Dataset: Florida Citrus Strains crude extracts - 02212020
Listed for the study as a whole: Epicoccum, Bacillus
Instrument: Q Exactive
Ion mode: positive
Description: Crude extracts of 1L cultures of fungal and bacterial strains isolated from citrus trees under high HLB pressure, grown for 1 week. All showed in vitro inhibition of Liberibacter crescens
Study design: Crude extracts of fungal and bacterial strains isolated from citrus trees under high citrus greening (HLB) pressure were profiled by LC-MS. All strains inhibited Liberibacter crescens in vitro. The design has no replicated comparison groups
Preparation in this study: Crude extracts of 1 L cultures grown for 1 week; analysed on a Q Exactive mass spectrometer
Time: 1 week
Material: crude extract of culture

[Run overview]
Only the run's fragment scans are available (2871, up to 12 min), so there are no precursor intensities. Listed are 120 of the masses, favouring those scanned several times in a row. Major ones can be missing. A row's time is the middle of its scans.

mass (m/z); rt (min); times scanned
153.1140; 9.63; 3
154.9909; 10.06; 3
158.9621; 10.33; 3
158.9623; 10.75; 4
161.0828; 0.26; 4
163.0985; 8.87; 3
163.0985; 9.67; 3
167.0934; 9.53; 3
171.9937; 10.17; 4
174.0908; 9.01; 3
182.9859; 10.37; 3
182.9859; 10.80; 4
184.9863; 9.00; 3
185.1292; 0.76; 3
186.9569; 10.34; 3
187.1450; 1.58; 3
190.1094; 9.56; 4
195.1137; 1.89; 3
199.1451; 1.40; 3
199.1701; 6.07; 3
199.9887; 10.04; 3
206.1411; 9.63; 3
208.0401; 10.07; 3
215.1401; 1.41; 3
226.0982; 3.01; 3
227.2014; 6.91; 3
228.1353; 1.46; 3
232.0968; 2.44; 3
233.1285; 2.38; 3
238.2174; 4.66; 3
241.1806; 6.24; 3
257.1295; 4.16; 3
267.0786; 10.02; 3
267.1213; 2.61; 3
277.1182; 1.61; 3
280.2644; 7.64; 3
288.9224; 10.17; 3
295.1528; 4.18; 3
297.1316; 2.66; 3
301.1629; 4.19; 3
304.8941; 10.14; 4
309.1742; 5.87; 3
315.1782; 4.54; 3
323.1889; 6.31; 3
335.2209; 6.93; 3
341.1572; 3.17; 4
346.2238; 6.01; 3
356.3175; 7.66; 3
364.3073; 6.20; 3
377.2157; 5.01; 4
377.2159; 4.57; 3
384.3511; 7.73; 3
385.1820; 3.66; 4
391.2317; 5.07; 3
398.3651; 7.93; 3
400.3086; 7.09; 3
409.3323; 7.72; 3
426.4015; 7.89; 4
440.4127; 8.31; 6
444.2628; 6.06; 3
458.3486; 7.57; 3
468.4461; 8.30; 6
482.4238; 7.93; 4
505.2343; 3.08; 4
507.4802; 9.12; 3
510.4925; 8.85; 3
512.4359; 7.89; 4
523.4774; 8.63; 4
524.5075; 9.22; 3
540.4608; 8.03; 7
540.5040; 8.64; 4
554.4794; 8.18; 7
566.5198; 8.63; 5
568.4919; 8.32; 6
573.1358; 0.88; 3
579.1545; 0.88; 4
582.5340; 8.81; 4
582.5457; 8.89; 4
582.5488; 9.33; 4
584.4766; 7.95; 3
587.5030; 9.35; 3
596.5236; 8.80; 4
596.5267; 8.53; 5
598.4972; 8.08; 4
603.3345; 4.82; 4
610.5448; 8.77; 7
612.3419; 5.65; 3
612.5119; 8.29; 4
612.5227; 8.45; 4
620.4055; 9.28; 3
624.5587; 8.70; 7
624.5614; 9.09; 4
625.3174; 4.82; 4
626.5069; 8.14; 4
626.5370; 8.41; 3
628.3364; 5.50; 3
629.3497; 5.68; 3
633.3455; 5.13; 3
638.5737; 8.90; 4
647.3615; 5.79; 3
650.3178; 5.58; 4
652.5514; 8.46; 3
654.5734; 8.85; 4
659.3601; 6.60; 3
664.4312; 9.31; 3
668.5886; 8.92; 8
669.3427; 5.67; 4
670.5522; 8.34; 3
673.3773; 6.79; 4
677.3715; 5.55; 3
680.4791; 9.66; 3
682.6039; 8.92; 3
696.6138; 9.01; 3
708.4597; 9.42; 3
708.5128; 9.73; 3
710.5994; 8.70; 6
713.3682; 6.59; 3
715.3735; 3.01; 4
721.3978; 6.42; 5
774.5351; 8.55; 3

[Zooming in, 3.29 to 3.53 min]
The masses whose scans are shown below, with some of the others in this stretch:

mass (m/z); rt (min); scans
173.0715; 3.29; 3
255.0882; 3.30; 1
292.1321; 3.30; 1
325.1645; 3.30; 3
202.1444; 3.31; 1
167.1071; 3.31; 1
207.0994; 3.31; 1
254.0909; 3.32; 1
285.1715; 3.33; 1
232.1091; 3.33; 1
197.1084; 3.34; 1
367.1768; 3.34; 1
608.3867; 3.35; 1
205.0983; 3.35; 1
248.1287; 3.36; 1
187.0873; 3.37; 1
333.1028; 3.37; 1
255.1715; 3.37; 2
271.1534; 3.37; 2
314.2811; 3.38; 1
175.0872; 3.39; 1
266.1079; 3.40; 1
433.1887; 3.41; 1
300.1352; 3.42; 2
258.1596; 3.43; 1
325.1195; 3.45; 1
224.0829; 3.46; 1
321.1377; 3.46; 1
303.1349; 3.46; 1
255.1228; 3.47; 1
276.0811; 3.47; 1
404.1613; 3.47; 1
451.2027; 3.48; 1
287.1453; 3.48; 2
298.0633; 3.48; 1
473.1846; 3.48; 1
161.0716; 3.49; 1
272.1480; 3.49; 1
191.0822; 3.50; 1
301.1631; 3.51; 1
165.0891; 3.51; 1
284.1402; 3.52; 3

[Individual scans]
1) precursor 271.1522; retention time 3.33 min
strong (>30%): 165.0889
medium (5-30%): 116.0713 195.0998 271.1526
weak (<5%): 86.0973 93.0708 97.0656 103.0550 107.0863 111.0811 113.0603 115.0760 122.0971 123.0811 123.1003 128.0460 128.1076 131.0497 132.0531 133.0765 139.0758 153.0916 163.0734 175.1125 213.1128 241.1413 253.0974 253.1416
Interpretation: Ion formula probably C10H19N6O3+. This ion alone may not settle the call. Confidence 0.82.
Peaks: m/z 271.1526 C10H19N6O3+ precursor; m/z 195.0998 C7H11N6O+ loss of C3H8O2; m/z 165.0889 C6H9N6+; m/z 116.0713 C5H10NO2+

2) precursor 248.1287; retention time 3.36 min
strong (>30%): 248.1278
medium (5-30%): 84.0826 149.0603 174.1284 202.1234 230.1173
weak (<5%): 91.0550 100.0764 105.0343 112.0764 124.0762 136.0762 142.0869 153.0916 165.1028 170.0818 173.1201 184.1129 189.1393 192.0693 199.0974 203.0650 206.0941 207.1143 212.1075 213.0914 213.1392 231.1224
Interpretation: Mass differences fit H2O to 230.1173, CH2O2 to 202.1234, C2H2O3 to 174.1284, C6H6 to 170.0818. By mass alone: 174.1284 C12H16N+, 170.0818 C8H12NO3+, 142.0869 C7H12NO2+, 136.0762 C8H10NO+, 124.0762 C7H10NO+, 112.0764 C6H10NO+, 100.0764 C5H10NO+, 91.0550 C7H7+.

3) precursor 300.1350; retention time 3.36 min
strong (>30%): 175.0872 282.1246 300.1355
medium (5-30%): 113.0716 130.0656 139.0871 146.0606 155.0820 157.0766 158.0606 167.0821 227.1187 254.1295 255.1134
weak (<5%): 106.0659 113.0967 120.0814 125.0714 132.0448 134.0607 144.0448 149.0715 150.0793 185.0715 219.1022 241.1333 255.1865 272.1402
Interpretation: Tentatively O=C1C2CC3(O)c4ccccc4NC3N2C(=O)C2CCCN12 or a related isomer (C16H17N3O3, [M+H]+). Confidence 0.51.
Peaks: m/z 300.1355 C16H18N3O3+ precursor; m/z 282.1246 C16H16N3O2+ loss of H2O; m/z 255.1134 C15H15N2O2+ loss of CH3NO; m/z 254.1295 C15H16N3O+ loss of CH2O2; m/z 227.1187 C14H15N2O+ loss of C2H3NO2; m/z 175.0872 C10H11N2O+; m/z 167.0821 C8H11N2O2+; m/z 158.0606 C10H8NO+; m/z 157.0766 C10H9N2+; m/z 155.0820 C7H11N2O2+; m/z 146.0606 C9H8NO+; m/z 139.0871 C7H11N2O+; m/z 130.0656 C9H8N+; m/z 113.0716 C5H9N2O+

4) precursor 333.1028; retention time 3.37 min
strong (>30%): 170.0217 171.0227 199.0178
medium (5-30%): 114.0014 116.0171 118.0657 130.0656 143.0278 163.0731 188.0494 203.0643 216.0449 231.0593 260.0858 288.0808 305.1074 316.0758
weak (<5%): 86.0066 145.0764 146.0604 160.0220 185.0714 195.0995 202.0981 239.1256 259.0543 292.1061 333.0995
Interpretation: C15H17N4O3S+; most likely C15H16N4O3S as [M+H]+. No structure assigned. Confidence 0.99.
Peaks: m/z 333.0995 C15H17N4O3S+ precursor; m/z 316.0758 C15H14N3O3S+ loss of NH3; m/z 305.1074 C14H17N4O2S+ loss of CO; m/z 288.0808 C14H14N3O2S+ loss of CH3NO; m/z 260.0858 C13H14N3OS+ loss of C2H3NO2; m/z 231.0593 C12H11N2OS+; m/z 216.0449 C7H10N3O3S+; m/z 203.0643 C11H11N2S+; m/z 202.0981 C11H12N3O+; m/z 199.0178 C7H7N2O3S+; m/z 188.0494 C6H10N3O2S+; m/z 171.0227 C6H7N2O2S+; m/z 160.0220 C9H6NS+; m/z 146.0604 C9H8NO+; m/z 145.0764 C9H9N2+; m/z 143.0278 C5H7N2OS+; m/z 130.0656 C9H8N+; m/z 118.0657 C8H8N+; m/z 116.0171 C4H6NOS+; m/z 114.0014 C4H4NOS+

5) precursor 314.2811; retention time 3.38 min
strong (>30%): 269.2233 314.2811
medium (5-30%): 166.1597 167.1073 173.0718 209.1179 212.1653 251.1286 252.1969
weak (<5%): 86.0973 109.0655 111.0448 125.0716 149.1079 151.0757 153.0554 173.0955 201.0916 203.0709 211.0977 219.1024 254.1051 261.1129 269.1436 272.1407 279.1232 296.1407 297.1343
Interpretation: Mass differences fit C2H7N to 269.2233. By mass alone: 166.1597 C11H20N+. Ranked ion formulas (unconfirmed): C17H36N3O2+, score 0.33.

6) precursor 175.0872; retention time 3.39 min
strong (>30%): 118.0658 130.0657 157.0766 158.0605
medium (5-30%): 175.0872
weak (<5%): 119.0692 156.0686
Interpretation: The ion is C10H11N2O+. Possibly formed in the source. Confidence 1.00.
Peaks: m/z 175.0872 C10H11N2O+ precursor; m/z 158.0605 C10H8NO+ loss of NH3; m/z 157.0766 C10H9N2+ loss of H2O; m/z 130.0657 C9H8N+ loss of CH3NO; m/z 118.0658 C8H8N+ loss of C2H3NO

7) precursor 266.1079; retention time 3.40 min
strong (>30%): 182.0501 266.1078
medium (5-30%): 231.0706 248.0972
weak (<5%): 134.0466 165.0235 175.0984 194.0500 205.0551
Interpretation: Likely CSc1nc(NCC=C(C)CO)c2[nH]cnc2n1 (C11H15N5OS, [M+H]+). Confidence 0.80.
Chance of each structure for C11H15N5OS [M+H]+: 80% CSc1nc(NCC=C(C)CO)c2[nH]cnc2n1; 20% something else
Peaks: m/z 266.1078 C11H16N5OS+ precursor; m/z 248.0972 C11H14N5S+ loss of H2O; m/z 231.0706 C11H11N4S+ loss of H2O + NH3; m/z 182.0501 C6H8N5S+ loss of C5H8O

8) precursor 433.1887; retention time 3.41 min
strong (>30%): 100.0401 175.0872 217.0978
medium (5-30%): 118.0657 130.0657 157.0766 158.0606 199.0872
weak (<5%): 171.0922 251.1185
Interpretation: The ion is C24H25N4O4+. Confidence 1.00. Likely class: Indoles and derivatives.
Peaks: m/z 217.0978 C12H13N2O2+; m/z 199.0872 C12H11N2O+; m/z 175.0872 C10H11N2O+; m/z 158.0606 C10H8NO+; m/z 157.0766 C10H9N2+; m/z 130.0657 C9H8N+; m/z 118.0657 C8H8N+; m/z 100.0401 C4H6NO2+

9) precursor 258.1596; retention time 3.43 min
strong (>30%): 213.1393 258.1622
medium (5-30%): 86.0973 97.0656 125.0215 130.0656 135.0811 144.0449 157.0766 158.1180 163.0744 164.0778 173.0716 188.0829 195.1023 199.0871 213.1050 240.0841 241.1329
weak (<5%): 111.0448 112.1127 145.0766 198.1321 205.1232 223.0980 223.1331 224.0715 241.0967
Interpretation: Mass differences fit NH3 to 241.1329, CH3NO to 213.1393, C3H9N to 199.0871. By mass alone: 157.0766 C10H9N2+, 145.0766 C9H9N2+, 135.0811 C9H11O+, 130.0656 C9H8N+, 112.1127 C7H14N+, 97.0656 C6H9O+, 86.0973 C5H12N+. Possible markers: 130.0656 (indole methylene).

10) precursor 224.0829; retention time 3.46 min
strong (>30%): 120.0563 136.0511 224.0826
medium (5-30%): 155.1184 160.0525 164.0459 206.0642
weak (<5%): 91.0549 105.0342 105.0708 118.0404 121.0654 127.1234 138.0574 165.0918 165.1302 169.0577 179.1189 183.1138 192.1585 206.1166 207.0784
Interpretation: Ion formula probably C13H10N3O+. Confidence 0.51.
Peaks: m/z 224.0826 C13H10N3O+ precursor; m/z 136.0511 C6H6N3O+ loss of C7H4; m/z 120.0563 C6H6N3+

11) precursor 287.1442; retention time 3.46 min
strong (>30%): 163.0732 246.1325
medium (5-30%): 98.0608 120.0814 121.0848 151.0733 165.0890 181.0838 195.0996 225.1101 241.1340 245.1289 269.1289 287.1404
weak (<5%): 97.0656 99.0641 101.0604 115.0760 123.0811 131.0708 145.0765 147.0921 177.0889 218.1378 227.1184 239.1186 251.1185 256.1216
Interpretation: By mass alone: 120.0814 C8H10N+, 98.0608 C5H8NO+. Possible markers: 120.0814 (phenylalanine immonium).

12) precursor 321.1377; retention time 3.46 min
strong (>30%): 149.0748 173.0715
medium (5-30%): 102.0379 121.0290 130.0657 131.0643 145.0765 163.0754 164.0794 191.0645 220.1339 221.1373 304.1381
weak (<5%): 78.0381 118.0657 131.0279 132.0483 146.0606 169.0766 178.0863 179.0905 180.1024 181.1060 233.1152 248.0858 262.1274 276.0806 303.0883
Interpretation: By mass alone: 145.0765 C9H9N2+, 130.0657 C9H8N+.

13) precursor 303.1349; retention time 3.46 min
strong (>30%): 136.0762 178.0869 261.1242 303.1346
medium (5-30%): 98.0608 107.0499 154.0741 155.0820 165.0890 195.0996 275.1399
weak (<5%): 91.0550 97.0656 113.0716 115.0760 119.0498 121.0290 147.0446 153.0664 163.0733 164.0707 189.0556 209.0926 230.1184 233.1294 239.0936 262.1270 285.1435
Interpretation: C16H19N2O4+; most likely C16H18N2O4 as [M+H]+. No structure assigned. Confidence 0.96.
Chance of each structure for C16H18N2O4 [M+H]+: 13% CC(=O)Oc1ccc(CC2NC(=O)C3CCCN3C2=O)cc1 (in silico); 87% something else
Peaks: m/z 303.1346 C16H19N2O4+ precursor; m/z 275.1399 C15H19N2O3+ loss of CO; m/z 261.1242 C14H17N2O3+ loss of C2H2O; m/z 233.1294 C13H17N2O2+ loss of C3H2O2; m/z 230.1184 C14H16NO2+ loss of C2H3NO2; m/z 178.0869 C10H12NO2+; m/z 155.0820 C7H11N2O2+; m/z 154.0741 C7H10N2O2+•; m/z 147.0446 C9H7O2+; m/z 136.0762 C8H10NO+; m/z 121.0290 C7H5O2+; m/z 107.0499 C7H7O+; m/z 98.0608 C5H8NO+

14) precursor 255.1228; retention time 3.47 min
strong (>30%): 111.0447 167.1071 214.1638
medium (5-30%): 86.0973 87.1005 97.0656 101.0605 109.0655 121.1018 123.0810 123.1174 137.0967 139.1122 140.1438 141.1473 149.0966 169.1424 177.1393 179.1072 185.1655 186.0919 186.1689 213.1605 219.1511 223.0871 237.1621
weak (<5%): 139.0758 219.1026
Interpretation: Mass differences fit C5H8O4 to 123.0810. By mass alone: 149.0966 C10H13O+, 139.1122 C9H15O+, 137.0967 C9H13O+, 123.1174 C9H15+, 123.0810 C8H11O+, 121.1018 C9H13+, 111.0447 C6H7O2+, 109.0655 C7H9O+, 101.0605 C5H9O2+, 97.0656 C6H9O+, 86.0973 C5H12N+. Possible markers: 86.0973 (leucine or isoleucine immonium).

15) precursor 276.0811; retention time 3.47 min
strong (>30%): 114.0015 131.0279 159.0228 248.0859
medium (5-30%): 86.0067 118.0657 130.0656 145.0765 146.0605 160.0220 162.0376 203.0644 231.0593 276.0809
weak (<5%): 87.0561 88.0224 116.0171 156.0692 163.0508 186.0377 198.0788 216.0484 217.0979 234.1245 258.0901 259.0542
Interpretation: C13H14N3O2S+; most likely C13H13N3O2S as [M+H]+. No structure assigned. Confidence 0.77.
Peaks: m/z 276.0809 C13H14N3O2S+ precursor; m/z 248.0859 C12H14N3OS+ loss of CO; m/z 231.0593 C12H11N2OS+ loss of CH3NO; m/z 217.0979 C12H13N2O2+ loss of CHNS; m/z 203.0644 C11H11N2S+ loss of C2H3NO2; m/z 162.0376 C9H8NS+; m/z 160.0220 C9H6NS+; m/z 159.0228 C5H7N2O2S+; m/z 146.0605 C9H8NO+; m/z 145.0765 C9H9N2+; m/z 131.0279 C4H7N2OS+; m/z 130.0656 C9H8N+; m/z 118.0657 C8H8N+; m/z 114.0015 C4H4NOS+; m/z 87.0561 C3H7N2O+; m/z 86.0067 C3H4NS+

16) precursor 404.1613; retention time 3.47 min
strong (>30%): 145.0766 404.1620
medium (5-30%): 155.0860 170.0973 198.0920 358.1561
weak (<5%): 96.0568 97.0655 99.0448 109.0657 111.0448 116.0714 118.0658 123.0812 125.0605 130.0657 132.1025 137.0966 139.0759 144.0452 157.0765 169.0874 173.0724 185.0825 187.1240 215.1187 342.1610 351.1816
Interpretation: C23H22N3O4+; most likely C23H21N3O4 as [M+H]+. No structure assigned. Confidence 0.73.
Peaks: m/z 404.1620 C23H22N3O4+ precursor; m/z 358.1561 C22H20N3O2+ loss of CH2O2; m/z 342.1610 C22H20N3O+ loss of CH2O3; m/z 198.0920 C13H12NO+; m/z 170.0973 C12H12N+; m/z 169.0874 C9H13O3+; m/z 157.0765 C10H9N2+; m/z 155.0860 C12H11+; m/z 145.0766 C9H9N2+; m/z 130.0657 C9H8N+; m/z 123.0812 C8H11O+; m/z 118.0658 C8H8N+; m/z 116.0714 C5H10NO2+; m/z 109.0657 C7H9O+; m/z 97.0655 C6H9O+

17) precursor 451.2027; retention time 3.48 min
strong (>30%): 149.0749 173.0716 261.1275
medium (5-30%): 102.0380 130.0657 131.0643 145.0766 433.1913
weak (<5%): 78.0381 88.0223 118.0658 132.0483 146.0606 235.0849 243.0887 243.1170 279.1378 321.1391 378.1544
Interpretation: Ion formula probably C21H31N4O5S+. Confidence 0.59.
Peaks: m/z 433.1913 C21H29N4O4S+ loss of H2O; m/z 321.1391 C15H21N4O2S+; m/z 261.1275 C11H21N2O3S+; m/z 173.0716 C10H9N2O+; m/z 149.0749 C5H13N2OS+; m/z 145.0766 C9H9N2+; m/z 132.0483 C5H10NOS+; m/z 131.0643 C5H11N2S+; m/z 130.0657 C9H8N+; m/z 102.0380 C4H8NS+

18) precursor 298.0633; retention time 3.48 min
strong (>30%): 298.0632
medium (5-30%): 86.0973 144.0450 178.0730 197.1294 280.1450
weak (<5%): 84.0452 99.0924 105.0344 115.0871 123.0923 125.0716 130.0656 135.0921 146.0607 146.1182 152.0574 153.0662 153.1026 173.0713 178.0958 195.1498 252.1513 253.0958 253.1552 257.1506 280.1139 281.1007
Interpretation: Comes out with scan 15, and the two masses fit one molecule, C13H13N3O2S, as [M+H]+ there and [M+Na]+ here. The ion is then C13H13N3NaO2S+.

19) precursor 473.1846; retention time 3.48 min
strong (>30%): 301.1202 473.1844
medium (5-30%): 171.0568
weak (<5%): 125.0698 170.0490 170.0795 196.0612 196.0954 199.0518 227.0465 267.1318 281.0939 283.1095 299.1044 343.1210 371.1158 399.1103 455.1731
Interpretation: Ranked ion formulas (unconfirmed): C21H30N4NaO5S+, score 0.19.

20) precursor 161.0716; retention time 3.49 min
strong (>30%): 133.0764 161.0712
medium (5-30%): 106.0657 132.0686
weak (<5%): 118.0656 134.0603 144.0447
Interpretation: C9H9N2O+; most likely C9H8N2O as [M+H]+. No structure assigned. Confidence 1.00.
Chance of each structure for C9H8N2O [M+H]+: 20% N-(1H-indol-3-yl)formamide, O=CNc1c[nH]c2ccccc12; 4% 4-(1,3-oxazol-5-yl)aniline, Nc1ccc(-c2cnco2)cc1; 76% something else
Peaks: m/z 161.0712 C9H9N2O+ precursor; m/z 134.0603 C8H8NO+ loss of HCN; m/z 133.0764 C8H9N2+ loss of CO; m/z 132.0686 C8H8N2+•; m/z 118.0656 C8H8N+ loss of HNCO; m/z 106.0657 C7H8N+ loss of C2HNO

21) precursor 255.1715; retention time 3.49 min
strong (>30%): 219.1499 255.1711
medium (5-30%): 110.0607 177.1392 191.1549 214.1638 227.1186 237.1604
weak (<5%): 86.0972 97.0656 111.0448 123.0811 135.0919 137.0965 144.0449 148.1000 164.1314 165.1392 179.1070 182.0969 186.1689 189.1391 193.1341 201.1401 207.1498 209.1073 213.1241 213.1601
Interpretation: C13H23N2O3+; most likely C13H22N2O3 as [M+H]+. No structure assigned. Confidence 0.94.
Peaks: m/z 255.1711 C13H23N2O3+ precursor; m/z 237.1604 C13H21N2O2+ loss of H2O; m/z 219.1499 C13H19N2O+ loss of 2 H2O; m/z 207.1498 C12H19N2O+ loss of CH4O2; m/z 193.1341 C11H17N2O+ loss of C2H6O2; m/z 191.1549 C12H19N2+ loss of CH2O2 + H2O; m/z 189.1391 C12H17N2+; m/z 179.1070 C11H15O2+ loss of C2H8N2O; m/z 177.1392 C11H17N2+ loss of C2H6O3; m/z 165.1392 C10H17N2+ loss of C3H6O3; m/z 135.0919 C8H11N2+; m/z 111.0448 C6H7O2+; m/z 110.0607 C6H8NO+

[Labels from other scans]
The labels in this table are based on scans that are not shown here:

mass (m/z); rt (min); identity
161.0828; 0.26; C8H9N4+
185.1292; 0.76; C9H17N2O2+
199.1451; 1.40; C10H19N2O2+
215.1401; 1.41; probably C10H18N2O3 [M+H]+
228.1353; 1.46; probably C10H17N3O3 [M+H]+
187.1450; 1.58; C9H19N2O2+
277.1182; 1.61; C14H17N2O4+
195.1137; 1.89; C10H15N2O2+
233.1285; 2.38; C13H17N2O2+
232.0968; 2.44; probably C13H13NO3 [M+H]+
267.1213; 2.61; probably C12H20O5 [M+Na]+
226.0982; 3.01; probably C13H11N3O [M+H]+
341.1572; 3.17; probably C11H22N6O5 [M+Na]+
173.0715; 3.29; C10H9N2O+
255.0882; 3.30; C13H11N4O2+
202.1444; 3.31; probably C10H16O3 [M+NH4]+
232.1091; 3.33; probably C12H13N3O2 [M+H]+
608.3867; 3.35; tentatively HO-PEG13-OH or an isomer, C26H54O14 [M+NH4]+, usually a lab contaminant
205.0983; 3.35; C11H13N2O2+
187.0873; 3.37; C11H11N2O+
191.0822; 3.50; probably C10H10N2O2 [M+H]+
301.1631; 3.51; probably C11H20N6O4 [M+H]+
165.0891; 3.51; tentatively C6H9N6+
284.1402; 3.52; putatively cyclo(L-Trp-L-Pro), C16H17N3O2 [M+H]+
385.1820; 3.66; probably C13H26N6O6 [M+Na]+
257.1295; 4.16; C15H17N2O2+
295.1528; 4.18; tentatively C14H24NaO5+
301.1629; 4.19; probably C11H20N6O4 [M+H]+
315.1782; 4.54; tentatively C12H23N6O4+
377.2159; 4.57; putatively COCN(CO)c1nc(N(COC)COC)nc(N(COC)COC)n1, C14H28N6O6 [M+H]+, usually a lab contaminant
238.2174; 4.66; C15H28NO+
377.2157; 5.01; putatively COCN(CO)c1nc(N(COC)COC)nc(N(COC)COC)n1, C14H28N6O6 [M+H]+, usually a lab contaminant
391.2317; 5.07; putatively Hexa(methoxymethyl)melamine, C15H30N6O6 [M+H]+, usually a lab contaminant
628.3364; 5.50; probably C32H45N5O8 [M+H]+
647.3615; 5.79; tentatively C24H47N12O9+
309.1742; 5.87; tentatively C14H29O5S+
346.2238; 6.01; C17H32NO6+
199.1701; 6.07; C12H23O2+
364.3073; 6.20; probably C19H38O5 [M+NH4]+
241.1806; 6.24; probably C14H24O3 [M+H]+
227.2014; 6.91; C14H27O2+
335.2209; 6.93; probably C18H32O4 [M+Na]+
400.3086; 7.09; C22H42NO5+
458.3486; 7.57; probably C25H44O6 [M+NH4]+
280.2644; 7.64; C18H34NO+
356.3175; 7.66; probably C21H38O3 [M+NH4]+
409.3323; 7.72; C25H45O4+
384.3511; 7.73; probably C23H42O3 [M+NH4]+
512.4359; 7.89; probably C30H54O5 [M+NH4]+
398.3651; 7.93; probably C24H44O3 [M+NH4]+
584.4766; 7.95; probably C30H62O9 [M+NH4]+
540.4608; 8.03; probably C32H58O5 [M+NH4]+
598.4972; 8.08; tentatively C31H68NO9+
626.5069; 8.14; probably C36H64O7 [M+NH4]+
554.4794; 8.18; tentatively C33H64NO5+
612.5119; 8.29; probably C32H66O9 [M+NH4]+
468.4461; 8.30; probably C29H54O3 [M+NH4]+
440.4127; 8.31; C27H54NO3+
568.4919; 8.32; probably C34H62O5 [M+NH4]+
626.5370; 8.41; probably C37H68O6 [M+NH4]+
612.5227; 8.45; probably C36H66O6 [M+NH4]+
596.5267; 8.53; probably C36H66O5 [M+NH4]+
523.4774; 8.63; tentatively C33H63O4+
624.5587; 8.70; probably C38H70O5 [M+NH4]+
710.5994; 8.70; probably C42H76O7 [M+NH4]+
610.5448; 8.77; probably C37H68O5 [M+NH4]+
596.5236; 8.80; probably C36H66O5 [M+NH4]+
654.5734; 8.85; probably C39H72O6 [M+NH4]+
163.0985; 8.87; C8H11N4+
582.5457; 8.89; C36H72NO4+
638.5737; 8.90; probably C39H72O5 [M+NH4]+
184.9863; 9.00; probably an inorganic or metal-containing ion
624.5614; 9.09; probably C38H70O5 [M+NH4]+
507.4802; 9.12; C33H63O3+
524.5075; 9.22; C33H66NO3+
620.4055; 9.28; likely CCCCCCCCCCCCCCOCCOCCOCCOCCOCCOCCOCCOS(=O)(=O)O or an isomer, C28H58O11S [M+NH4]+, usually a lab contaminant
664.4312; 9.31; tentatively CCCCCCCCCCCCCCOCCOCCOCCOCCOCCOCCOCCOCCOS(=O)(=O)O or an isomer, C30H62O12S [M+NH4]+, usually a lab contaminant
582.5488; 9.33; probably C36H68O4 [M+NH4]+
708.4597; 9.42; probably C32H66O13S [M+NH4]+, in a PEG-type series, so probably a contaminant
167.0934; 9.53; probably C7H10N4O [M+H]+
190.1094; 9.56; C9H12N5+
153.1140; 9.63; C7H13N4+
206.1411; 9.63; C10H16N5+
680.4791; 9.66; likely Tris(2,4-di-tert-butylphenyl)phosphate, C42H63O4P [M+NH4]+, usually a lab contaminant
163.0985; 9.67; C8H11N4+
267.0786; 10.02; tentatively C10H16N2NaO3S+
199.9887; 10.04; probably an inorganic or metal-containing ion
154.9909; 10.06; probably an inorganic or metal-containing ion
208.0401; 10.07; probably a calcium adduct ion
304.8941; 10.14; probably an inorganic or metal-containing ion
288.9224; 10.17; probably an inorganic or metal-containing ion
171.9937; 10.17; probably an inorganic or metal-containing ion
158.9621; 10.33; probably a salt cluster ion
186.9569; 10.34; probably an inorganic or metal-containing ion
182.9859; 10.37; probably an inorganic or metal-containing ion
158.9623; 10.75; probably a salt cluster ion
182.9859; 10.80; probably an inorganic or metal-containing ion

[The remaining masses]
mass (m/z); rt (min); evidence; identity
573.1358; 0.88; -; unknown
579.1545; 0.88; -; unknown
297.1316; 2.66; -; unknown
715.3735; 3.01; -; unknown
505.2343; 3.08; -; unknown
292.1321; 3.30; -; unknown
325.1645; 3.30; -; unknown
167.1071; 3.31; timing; probably [M+H-H2O]+ of the molecule that gives 202.1444 (C10H16O3)
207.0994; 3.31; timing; probably [M+Na]+ of the molecule that gives 202.1444 (C10H16O3)
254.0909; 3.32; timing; probably [M+Na]+ of the molecule that gives 232.1091 (C12H13N3O2)
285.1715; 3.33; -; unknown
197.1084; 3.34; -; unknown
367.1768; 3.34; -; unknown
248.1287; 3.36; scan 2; unknown
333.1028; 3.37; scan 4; probably C15H16N4O3S [M+H]+
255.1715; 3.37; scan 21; probably C13H22N2O3 [M+H]+
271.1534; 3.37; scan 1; tentatively C10H19N6O3+
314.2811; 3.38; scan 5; unknown
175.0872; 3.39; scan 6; C10H11N2O+
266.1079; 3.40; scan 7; likely CSc1nc(NCC=C(C)CO)c2[nH]cnc2n1, C11H15N5OS [M+H]+
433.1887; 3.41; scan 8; C24H25N4O4+
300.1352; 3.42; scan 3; tentatively O=C1C2CC3(O)c4ccccc4NC3N2C(=O)C2CCCN12 or an isomer, C16H17N3O3 [M+H]+
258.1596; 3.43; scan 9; unknown
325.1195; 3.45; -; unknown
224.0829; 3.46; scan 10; tentatively C13H10N3O+
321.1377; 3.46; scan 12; unknown
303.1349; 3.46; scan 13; probably C16H18N2O4 [M+H]+
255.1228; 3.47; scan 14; unknown
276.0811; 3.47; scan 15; probably C13H13N3O2S [M+H]+
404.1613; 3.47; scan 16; probably C23H21N3O4 [M+H]+
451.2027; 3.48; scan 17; tentatively C21H31N4O5S+
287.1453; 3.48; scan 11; unknown
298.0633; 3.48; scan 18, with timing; probably [M+Na]+ of the molecule that gives 276.0811 (C13H13N3O2S)
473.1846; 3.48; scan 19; unknown
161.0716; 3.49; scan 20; probably C9H8N2O [M+H]+
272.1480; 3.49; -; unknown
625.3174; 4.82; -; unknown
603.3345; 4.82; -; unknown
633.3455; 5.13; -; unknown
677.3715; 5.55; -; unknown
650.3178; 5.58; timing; probably [M+Na]+ of the molecule that gives 628.3364 (C32H45N5O8)
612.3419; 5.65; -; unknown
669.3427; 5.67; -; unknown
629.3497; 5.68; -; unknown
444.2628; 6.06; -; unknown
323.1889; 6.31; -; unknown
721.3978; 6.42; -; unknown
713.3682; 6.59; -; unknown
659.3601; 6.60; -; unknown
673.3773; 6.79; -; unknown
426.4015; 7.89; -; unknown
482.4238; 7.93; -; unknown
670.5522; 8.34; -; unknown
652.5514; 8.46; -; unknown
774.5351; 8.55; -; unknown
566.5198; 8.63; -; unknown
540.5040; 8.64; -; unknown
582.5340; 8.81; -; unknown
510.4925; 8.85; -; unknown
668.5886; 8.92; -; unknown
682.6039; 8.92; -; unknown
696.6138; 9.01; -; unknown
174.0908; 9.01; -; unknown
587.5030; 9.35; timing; probably [M+Na]+ of the molecule that gives 582.5488 (C36H68O4)
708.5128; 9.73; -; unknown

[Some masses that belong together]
- At 3.31 min, 3 masses probably come from one molecule, C10H16O3: 202.1444 [M+NH4]+, 207.0994 [M+Na]+ and 167.1071 [M+H-H2O]+.
- At 3.33 min, 2 masses probably come from one molecule, C12H13N3O2: 232.1091 [M+H]+ and 254.0909 [M+Na]+.
- At 3.47 min, 2 masses probably come from one molecule, C13H13N3O2S: 276.0811 [M+H]+ and 298.0633 [M+Na]+.
- At 5.50 min, 2 masses probably come from one molecule, C32H45N5O8: 628.3364 [M+H]+ and 650.3178 [M+Na]+.
- At 9.33 min, 2 masses probably come from one molecule, C36H68O4: 582.5488 [M+NH4]+ and 587.5030 [M+Na]+.